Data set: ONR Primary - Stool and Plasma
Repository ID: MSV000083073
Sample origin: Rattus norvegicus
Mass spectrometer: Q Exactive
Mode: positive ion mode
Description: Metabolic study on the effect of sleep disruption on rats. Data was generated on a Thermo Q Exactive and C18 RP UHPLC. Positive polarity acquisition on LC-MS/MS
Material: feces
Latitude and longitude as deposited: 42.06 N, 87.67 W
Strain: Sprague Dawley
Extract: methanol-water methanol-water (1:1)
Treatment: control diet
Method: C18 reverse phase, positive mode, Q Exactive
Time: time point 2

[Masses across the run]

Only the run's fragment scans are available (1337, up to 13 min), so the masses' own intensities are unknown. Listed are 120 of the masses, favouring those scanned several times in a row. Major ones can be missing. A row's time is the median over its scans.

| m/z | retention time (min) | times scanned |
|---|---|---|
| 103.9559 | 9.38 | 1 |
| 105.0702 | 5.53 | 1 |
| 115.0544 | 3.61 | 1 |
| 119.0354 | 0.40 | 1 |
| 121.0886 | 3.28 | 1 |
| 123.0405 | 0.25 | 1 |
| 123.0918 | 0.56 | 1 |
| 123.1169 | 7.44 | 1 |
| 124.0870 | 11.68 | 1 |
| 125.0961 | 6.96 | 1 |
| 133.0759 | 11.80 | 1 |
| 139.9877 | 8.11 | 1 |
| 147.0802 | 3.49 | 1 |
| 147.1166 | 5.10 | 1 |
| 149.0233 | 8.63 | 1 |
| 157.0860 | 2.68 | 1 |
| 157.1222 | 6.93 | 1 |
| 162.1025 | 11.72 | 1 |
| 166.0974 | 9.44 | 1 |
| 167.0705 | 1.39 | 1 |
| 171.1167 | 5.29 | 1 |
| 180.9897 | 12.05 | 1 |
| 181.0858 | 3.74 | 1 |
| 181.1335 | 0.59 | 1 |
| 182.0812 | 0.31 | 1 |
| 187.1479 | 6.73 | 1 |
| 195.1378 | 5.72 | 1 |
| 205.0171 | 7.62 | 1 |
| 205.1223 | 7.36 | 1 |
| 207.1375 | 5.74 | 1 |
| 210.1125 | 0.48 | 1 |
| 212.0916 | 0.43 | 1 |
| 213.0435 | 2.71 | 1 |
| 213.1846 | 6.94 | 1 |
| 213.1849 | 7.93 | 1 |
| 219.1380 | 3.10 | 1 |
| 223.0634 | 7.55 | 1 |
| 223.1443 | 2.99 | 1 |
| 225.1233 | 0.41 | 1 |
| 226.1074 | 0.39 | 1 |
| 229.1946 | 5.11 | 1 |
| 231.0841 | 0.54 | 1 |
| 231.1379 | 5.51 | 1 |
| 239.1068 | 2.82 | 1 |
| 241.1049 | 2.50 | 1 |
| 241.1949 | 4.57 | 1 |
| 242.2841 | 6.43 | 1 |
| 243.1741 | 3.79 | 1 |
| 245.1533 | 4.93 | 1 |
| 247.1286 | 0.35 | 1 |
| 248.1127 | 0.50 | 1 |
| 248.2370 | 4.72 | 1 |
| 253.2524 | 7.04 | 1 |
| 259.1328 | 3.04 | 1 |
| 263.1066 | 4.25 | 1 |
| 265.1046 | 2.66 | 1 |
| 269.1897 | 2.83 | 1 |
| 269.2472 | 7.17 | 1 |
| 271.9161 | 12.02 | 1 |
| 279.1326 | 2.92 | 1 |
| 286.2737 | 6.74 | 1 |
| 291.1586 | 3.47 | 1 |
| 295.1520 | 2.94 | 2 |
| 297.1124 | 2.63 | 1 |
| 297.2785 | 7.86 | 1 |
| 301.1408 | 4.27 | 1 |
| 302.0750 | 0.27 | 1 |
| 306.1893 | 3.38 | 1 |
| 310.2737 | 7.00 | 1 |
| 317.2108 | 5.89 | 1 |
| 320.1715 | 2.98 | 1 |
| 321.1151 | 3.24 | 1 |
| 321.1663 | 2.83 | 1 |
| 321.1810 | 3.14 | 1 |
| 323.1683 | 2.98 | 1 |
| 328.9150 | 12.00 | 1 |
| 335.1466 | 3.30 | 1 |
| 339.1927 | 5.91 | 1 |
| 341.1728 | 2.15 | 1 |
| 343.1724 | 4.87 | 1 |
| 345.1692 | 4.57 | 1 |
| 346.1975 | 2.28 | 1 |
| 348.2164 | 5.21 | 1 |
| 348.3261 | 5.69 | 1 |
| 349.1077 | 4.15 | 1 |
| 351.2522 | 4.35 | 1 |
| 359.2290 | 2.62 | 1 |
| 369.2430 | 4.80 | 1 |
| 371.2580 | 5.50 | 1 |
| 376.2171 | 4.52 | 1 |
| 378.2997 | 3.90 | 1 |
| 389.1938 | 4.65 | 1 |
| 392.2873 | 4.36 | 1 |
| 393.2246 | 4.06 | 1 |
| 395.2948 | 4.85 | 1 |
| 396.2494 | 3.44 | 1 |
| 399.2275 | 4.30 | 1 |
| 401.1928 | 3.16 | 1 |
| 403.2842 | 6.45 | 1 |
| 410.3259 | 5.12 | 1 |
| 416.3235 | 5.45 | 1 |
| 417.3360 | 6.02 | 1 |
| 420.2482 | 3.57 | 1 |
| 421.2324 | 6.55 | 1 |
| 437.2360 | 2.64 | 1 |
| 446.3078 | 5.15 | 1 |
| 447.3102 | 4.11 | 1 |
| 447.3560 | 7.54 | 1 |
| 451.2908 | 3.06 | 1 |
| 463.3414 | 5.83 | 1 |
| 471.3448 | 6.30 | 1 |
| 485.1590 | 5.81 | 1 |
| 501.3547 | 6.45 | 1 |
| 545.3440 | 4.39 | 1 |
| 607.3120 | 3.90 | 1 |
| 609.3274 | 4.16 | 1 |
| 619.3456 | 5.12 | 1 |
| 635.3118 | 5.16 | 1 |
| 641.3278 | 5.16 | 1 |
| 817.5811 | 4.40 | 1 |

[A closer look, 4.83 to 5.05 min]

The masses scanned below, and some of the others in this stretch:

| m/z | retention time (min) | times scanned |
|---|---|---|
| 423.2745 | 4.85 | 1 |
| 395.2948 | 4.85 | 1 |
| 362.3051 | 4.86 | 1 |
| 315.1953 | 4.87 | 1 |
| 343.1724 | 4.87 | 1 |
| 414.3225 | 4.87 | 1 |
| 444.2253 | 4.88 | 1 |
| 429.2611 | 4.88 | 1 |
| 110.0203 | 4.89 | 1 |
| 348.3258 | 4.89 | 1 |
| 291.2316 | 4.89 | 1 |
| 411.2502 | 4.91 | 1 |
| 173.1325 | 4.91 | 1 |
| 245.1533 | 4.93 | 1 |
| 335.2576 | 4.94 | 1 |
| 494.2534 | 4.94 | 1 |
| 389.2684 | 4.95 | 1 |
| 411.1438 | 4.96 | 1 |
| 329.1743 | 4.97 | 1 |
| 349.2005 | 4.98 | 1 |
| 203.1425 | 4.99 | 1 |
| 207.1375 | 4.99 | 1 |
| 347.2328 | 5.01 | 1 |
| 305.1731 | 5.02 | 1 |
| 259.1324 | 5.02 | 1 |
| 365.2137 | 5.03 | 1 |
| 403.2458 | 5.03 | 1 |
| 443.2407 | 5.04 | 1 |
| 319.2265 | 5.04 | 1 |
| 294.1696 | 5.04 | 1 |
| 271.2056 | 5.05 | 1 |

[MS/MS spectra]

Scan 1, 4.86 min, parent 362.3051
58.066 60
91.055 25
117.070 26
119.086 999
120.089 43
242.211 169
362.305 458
The ion is C23H40NO2+.
Annotated peaks:
- 362.305 = C23H40NO2+ precursor
- 242.211 = C14H28NO2+
- 119.086 = C9H11+
- 58.066 = C3H8N+

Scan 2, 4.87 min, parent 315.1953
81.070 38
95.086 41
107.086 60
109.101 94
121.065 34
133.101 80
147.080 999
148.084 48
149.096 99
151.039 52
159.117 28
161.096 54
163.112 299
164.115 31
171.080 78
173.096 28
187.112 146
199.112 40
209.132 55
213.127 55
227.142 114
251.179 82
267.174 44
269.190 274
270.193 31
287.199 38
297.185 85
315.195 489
The ion is C20H27O3+.
Annotated peaks:
- 315.195 = C20H27O3+ precursor
- 297.185 = C20H25O2+ (H2O lost)
- 269.190 = C19H25O+ (CH2O2 lost)
- 267.174 = C19H23O+ (CH4O2 lost)
- 251.179 = C19H23+ (CH2O2 + H2O lost)
- 227.142 = C16H19O+ (C4H8O2 lost)
- 213.127 = C15H17O+
- 209.132 = C16H17+
- 199.112 = C14H15O+
- 187.112 = C13H15O+
- 171.080 = C12H11O+
- 163.112 = C11H15O+
- 161.096 = C11H13O+
- 151.039 = C8H7O3+
- 149.096 = C10H13O+
- 147.080 = C10H11O+
- 133.101 = C10H13+
- 109.101 = C8H13+
- 107.086 = C8H11+
- 95.086 = C7H11+

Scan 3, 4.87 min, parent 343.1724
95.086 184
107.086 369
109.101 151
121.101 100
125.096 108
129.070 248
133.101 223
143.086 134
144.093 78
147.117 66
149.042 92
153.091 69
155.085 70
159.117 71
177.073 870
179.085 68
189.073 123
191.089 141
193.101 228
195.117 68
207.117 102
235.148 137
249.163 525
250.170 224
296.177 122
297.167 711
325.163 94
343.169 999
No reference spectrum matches. Ranked ion formulas (unconfirmed): C21H27O2S+, score 0.68. If C21H27O2S+: fragment formulas: 325.163 C21H25OS+, 297.167 C20H25S+, 249.163 C19H21+, 235.148 C18H19+, 207.117 C16H15+, 195.117 C15H15+, 193.101 C15H13+, 191.089 C12H15S+, 189.073 C12H13S+, 179.085 C14H11+, 177.073 C11H13S+, 159.117 C12H15+, 155.085 C12H11+, 153.091 C9H13O2+, 149.042 C9H9S+, 147.117 C11H15+, 143.086 C11H11+, 133.101 C10H13+, 129.070 C10H9+, 125.096 C8H13O+, 121.101 C9H13+, 109.101 C8H13+, 107.086 C8H11+, 95.086 C7H11+. Mass differences fit H2O to 325.163, CH2O2 to 297.167.

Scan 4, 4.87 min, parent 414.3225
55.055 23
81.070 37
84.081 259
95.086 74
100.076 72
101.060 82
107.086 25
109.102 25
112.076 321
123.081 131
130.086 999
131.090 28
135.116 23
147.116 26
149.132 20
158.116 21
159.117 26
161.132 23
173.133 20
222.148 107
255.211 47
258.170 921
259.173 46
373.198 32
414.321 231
Ion formula probably C23H44NO5+. A better scan would help confirm this.
Annotated peaks:
- 414.321 = C23H44NO5+ precursor
- 258.170 = C13H24NO4+
- 222.148 = C13H20NO2+
- 130.086 = C6H12NO2+
- 123.081 = C8H11O+
- 112.076 = C6H10NO+
- 101.060 = C5H9O2+
- 100.076 = C5H10NO+
- 95.086 = C7H11+
- 84.081 = C5H10N+

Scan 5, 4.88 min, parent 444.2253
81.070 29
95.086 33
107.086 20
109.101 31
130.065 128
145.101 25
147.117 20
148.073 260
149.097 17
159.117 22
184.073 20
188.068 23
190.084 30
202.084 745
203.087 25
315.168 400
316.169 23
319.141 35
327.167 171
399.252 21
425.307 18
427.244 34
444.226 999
Ion formula probably C25H31N3NaO3+. Class: Indoles and derivatives.
Annotated peaks:
- 444.226 = C25H31N3NaO3+ precursor
- 319.141 = C18H20N2NaO2+
- 315.168 = C16H24N2NaO3+
- 202.084 = C10H13NNaO2+
- 190.084 = C9H13NNaO2+
- 148.073 = C7H11NNaO+
- 130.065 = C9H8N+
- 109.101 = C8H13+
- 95.086 = C7H11+

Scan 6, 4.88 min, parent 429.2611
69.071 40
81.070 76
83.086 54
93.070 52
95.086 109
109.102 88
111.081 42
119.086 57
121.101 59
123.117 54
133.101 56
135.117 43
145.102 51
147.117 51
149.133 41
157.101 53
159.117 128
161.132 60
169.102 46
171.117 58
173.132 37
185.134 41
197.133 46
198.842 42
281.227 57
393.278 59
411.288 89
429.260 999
C24H38NaO5+; most likely C24H38O5 as [M+Na]+. No structure assigned.
Annotated peaks:
- 429.260 = C24H38NaO5+ precursor
- 281.227 = C21H29+
- 197.133 = C15H17+
- 185.134 = C14H17+
- 173.132 = C13H17+
- 171.117 = C13H15+
- 169.102 = C13H13+
- 161.132 = C12H17+
- 159.117 = C12H15+
- 157.101 = C12H13+
- 149.133 = C11H17+
- 147.117 = C11H15+
- 145.102 = C11H13+
- 135.117 = C10H15+
- 133.101 = C10H13+
- 123.117 = C9H15+
- 121.101 = C9H13+
- 119.086 = C9H11+
- 111.081 = C7H11O+
- 109.102 = C8H13+
- 95.086 = C7H11+
- 93.070 = C7H9+
- 83.086 = C6H11+
- 81.070 = C6H9+
- 69.071 = C5H9+
Chance of each structure for C24H38O5 [M+Na]+:
- 3-alpha-7-beta-12-keto, CC(CCC(=O)O)C1CCC2C3C(O)CC4CC(O)CCC4(C)C3CC(=O)C12C: 0.14
- not listed: 0.86

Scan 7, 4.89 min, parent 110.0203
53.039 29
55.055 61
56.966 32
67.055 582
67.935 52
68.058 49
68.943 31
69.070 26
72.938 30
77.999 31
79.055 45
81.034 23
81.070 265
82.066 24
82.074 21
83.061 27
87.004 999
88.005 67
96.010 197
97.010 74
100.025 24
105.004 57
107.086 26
Reads as inorganic or metal-containing ion. A better scan would help confirm this.

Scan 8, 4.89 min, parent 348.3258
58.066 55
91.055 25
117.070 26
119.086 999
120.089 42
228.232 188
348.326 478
The ion is C23H42NO+. Class: Benzene and substituted derivatives.
Annotated peaks:
- 348.326 = C23H42NO+ precursor
- 228.232 = C14H30NO+
- 119.086 = C9H11+
- 58.066 = C3H8N+

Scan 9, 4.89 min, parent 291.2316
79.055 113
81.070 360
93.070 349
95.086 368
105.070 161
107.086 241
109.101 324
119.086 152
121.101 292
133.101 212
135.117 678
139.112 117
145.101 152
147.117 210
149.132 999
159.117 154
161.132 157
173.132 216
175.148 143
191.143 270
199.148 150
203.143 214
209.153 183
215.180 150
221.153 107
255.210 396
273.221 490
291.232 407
C19H31O2+; most likely C19H30O2 as [M+H]+. No structure assigned.
Annotated peaks:
- 291.232 = C19H31O2+ precursor
- 273.221 = C19H29O+ (H2O lost)
- 255.210 = C19H27+ (2 H2O lost)
- 221.153 = C14H21O2+ (C5H10 lost)
- 215.180 = C16H23+ (C3H8O2 lost)
- 209.153 = C13H21O2+ (C6H10 lost)
- 203.143 = C14H19O+ (C5H12O lost)
- 191.143 = C13H19O+
- 175.148 = C13H19+
- 173.132 = C13H17+
- 161.132 = C12H17+
- 159.117 = C12H15+
- 149.132 = C11H17+
- 147.117 = C11H15+
- 145.101 = C11H13+
- 139.112 = C9H15O+
- 135.117 = C10H15+
- 133.101 = C10H13+
- 121.101 = C9H13+
- 119.086 = C9H11+
- 109.101 = C8H13+
- 107.086 = C8H11+
- 105.070 = C8H9+
- 95.086 = C7H11+
- 93.070 = C7H9+
- 81.070 = C6H9+
- 79.055 = C6H7+
Chance of each structure for C19H30O2 [M+H]+:
- androst-5-en-3beta,17beta-diol, CC12CCC(O)CC1=CCC1C2CCC2(C)C(O)CCC12: 0.11
- not listed: 0.89

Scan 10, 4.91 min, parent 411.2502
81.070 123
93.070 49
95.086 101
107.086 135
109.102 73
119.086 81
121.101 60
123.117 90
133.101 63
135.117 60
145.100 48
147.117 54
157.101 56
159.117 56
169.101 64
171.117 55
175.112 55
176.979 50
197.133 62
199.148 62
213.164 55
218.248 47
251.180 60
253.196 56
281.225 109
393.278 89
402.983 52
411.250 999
Ion formula probably C24H36NaO4+.
Annotated peaks:
- 411.250 = C24H36NaO4+ precursor
- 253.196 = C19H25+
- 251.180 = C19H23+
- 213.164 = C16H21+
- 199.148 = C15H19+
- 197.133 = C15H17+
- 175.112 = C12H15O+
- 171.117 = C13H15+
- 169.101 = C13H13+
- 159.117 = C12H15+
- 157.101 = C12H13+
- 147.117 = C11H15+
- 145.100 = C11H13+
- 135.117 = C10H15+
- 133.101 = C10H13+
- 123.117 = C9H15+
- 121.101 = C9H13+
- 119.086 = C9H11+
- 109.102 = C8H13+
- 107.086 = C8H11+
- 95.086 = C7H11+
- 93.070 = C7H9+
- 81.070 = C6H9+

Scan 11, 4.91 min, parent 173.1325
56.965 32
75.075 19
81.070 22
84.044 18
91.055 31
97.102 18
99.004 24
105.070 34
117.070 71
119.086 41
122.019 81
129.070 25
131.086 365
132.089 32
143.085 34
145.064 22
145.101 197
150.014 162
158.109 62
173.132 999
The ion is C13H17+.
Annotated peaks:
- 173.132 = C13H17+ precursor
- 158.109 = C12H14+•
- 145.101 = C11H13+ (C2H4 lost)
- 143.085 = C11H11+ (C2H6 lost)
- 131.086 = C10H11+ (C3H6 lost)
- 129.070 = C10H9+ (C3H8 lost)
- 119.086 = C9H11+ (C4H6 lost)
- 117.070 = C9H9+ (C4H8 lost)
- 105.070 = C8H9+ (C5H8 lost)
- 97.102 = C7H13+ (C6H4 lost)
- 91.055 = C7H7+ (C6H10 lost)
- 81.070 = C6H9+ (C7H8 lost)
Chance of each structure:
- 4,6,7-trimethyl-1,2,3,4-tetrahydronaphthalen-1-ol, Cc1cc2c(cc1C)C(O)CCC2C as [M+H-H2O]+: 0.05
- 2,2,4,7-tetramethyl-1,3-dihydroinden-1-ol, Cc1ccc(C)c2c1CC(C)(C)C2O as [M+H-H2O]+: 0.04
- 1,1,6-Trimethyl-1,2-dihydronaphthalene, Cc1ccc2c(c1)C=CCC2(C)C as [M+H]+: 0.03
- not listed: 0.88

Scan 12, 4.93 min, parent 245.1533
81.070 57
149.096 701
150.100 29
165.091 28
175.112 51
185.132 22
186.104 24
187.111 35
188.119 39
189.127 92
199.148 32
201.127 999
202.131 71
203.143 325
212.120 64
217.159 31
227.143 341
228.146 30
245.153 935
The ion is C16H21O2+. Class: Benzopyrans.
Annotated peaks:
- 245.153 = C16H21O2+ precursor
- 227.143 = C16H19O+ (H2O lost)
- 203.143 = C14H19O+ (C2H2O lost)
- 201.127 = C14H17O+ (C2H4O lost)
- 189.127 = C13H17O+ (C3H4O lost)
- 175.112 = C12H15O+ (C4H6O lost)
- 149.096 = C10H13O+ (C6H8O lost)
- 81.070 = C6H9+

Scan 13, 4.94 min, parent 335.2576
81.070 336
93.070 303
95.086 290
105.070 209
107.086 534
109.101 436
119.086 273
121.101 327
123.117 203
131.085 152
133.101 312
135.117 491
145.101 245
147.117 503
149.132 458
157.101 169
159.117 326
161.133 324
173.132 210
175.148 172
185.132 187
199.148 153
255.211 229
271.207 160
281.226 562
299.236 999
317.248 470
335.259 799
Level 3: C21H34O3 | [M+H]+ | 11-Keto-pregnanediol or isomer | CC(O)C1CCC2C3CCC4CC(O)CCC4(C)C3C(=O)CC12C. Class: Steroids and steroid derivatives.
Annotated peaks:
- 335.259 = C21H35O3+ precursor
- 317.248 = C21H33O2+ (H2O lost)
- 299.236 = C21H31O+ (2 H2O lost)
- 281.226 = C21H29+ (3 H2O lost)
- 255.211 = C19H27+
- 175.148 = C13H19+
- 173.132 = C13H17+
- 161.133 = C12H17+
- 159.117 = C12H15+
- 157.101 = C12H13+
- 149.132 = C11H17+
- 147.117 = C11H15+
- 145.101 = C11H13+
- 135.117 = C10H15+
- 133.101 = C10H13+
- 131.085 = C10H11+
- 123.117 = C9H15+
- 121.101 = C9H13+
- 119.086 = C9H11+
- 109.101 = C8H13+
- 107.086 = C8H11+
- 105.070 = C8H9+
- 95.086 = C7H11+

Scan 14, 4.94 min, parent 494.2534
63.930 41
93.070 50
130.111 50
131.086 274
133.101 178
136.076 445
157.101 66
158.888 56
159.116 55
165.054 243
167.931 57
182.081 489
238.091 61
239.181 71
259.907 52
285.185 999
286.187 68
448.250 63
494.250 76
C29H36NO6+; most likely C29H35NO6 as [M+H]+. No structure assigned.
Annotated peaks:
- 494.250 = C29H36NO6+ precursor
- 285.185 = C19H25O2+
- 182.081 = C9H12NO3+
- 165.054 = C9H9O3+
- 157.101 = C12H13+
- 136.076 = C8H10NO+
- 133.101 = C10H13+
- 131.086 = C10H11+
- 93.070 = C7H9+

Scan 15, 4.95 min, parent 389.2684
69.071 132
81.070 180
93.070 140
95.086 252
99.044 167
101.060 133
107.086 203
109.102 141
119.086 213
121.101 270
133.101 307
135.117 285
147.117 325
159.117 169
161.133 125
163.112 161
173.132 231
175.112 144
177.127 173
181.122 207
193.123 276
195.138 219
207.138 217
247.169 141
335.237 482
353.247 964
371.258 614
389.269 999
The ion is C24H37O4+. Class: Steroids and steroid derivatives.
Annotated peaks:
- 389.269 = C24H37O4+ precursor
- 371.258 = C24H35O3+ (H2O lost)
- 353.247 = C24H33O2+ (2 H2O lost)
- 335.237 = C24H31O+ (3 H2O lost)
- 247.169 = C16H23O2+
- 207.138 = C13H19O2+
- 195.138 = C12H19O2+
- 193.123 = C12H17O2+
- 181.122 = C11H17O2+
- 177.127 = C12H17O+
- 175.112 = C12H15O+
- 173.132 = C13H17+
- 163.112 = C11H15O+
- 161.133 = C12H17+
- 159.117 = C12H15+
- 147.117 = C11H15+
- 135.117 = C10H15+
- 133.101 = C10H13+
- 121.101 = C9H13+
- 119.086 = C9H11+
- 109.102 = C8H13+
- 107.086 = C8H11+
- 101.060 = C5H9O2+
- 99.044 = C5H7O2+
- 95.086 = C7H11+
- 93.070 = C7H9+
- 81.070 = C6H9+
- 69.071 = C5H9+

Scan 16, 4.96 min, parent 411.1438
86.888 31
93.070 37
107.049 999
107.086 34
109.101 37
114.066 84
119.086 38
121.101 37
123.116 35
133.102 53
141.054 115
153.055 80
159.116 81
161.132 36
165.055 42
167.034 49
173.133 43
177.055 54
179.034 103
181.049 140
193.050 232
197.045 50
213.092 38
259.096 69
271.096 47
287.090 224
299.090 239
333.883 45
C23H23O7+; most likely C23H22O7 as [M+H]+. No structure assigned. Class: Diarylheptanoids.
Annotated peaks:
- 271.096 = C16H15O4+
- 259.096 = C15H15O4+
- 197.045 = C9H9O5+
- 193.050 = C10H9O4+
- 181.049 = C9H9O4+
- 179.034 = C9H7O4+
- 177.055 = C10H9O3+
- 173.133 = C13H17+
- 167.034 = C8H7O4+
- 165.055 = C9H9O3+
- 159.116 = C12H15+
- 153.055 = C8H9O3+
- 141.054 = C7H9O3+
- 133.102 = C10H13+
- 107.049 = C7H7O+
Chance of each structure for C23H22O7 [M+H]+:
- COc1cc(O)c(Cc2ccccc2O)c(O)c1C(=O)C(O)Cc1ccc(O)cc1 (in silico): 0.15
- not listed: 0.85

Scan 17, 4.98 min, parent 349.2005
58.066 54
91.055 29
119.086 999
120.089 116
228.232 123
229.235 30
The ion is C20H29O5+. Another ion of the same compound would help confirm this.
Annotated peaks:
- 119.086 = C9H11+

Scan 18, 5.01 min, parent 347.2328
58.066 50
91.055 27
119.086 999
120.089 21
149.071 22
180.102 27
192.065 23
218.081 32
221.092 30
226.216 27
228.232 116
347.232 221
C20H31N2O3+; most likely C20H30N2O3 as [M+H]+. No structure assigned. A better scan would help confirm this.
Annotated peaks:
- 347.232 = C20H31N2O3+ precursor
- 119.086 = C9H11+
- 58.066 = C3H8N+

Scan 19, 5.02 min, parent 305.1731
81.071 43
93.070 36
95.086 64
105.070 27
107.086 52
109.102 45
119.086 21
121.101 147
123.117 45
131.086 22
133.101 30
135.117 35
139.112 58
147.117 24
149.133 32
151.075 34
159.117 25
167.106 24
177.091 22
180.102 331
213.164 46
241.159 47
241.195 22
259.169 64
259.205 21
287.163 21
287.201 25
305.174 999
Ion formula probably C18H25O4+.
Annotated peaks:
- 305.174 = C18H25O4+ precursor
- 287.163 = C18H23O3+ (H2O lost)
- 259.169 = C17H23O2+ (CH2O2 lost)
- 241.159 = C17H21O+ (CH2O2 + H2O lost)
- 213.164 = C16H21+ (C2H4O4 lost)
- 177.091 = C11H13O2+
- 167.106 = C10H15O2+
- 159.117 = C12H15+
- 151.075 = C9H11O2+
- 149.133 = C11H17+
- 147.117 = C11H15+
- 139.112 = C9H15O+
- 135.117 = C10H15+
- 133.101 = C10H13+
- 131.086 = C10H11+
- 123.117 = C9H15+
- 121.101 = C9H13+
- 119.086 = C9H11+
- 109.102 = C8H13+
- 107.086 = C8H11+
- 105.070 = C8H9+
- 95.086 = C7H11+
- 93.070 = C7H9+
- 81.071 = C6H9+

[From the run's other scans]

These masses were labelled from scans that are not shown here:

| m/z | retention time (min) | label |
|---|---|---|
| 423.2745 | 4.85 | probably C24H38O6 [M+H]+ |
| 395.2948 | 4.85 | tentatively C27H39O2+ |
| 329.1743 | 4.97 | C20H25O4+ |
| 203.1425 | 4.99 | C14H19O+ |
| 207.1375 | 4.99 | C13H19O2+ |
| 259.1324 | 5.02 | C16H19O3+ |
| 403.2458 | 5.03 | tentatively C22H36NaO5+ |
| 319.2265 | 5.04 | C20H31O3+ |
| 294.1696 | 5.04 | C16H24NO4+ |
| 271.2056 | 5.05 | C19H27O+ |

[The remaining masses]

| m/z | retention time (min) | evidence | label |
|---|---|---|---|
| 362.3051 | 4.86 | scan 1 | C23H40NO2+ |
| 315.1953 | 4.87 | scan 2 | C20H27O3+ |
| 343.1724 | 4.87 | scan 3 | unlabelled |
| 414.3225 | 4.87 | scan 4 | tentatively C23H44NO5+ |
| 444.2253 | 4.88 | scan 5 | tentatively C25H31N3NaO3+ |
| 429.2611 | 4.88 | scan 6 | probably C24H38O5 [M+Na]+ |
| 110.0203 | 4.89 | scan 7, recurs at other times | probably an inorganic or metal-containing ion (perhaps background, or a peak's tail) |
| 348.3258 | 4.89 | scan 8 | C23H42NO+ |
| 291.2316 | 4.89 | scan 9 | probably C19H30O2 [M+H]+ |
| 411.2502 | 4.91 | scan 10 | tentatively C24H36NaO4+ |
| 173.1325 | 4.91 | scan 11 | C13H17+ |
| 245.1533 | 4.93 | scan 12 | C16H21O2+ |
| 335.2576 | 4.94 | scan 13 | tentatively 11-Keto-pregnanediol or an isomer, C21H34O3 [M+H]+ |
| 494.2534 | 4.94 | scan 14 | probably C29H35NO6 [M+H]+ |
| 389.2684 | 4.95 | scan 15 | C24H37O4+ |
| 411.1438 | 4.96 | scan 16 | probably C23H22O7 [M+H]+ |
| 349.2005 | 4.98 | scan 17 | probably C20H29O5+ |
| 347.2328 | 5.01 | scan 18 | probably C20H30N2O3 [M+H]+ |
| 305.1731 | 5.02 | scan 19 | tentatively C18H25O4+ |
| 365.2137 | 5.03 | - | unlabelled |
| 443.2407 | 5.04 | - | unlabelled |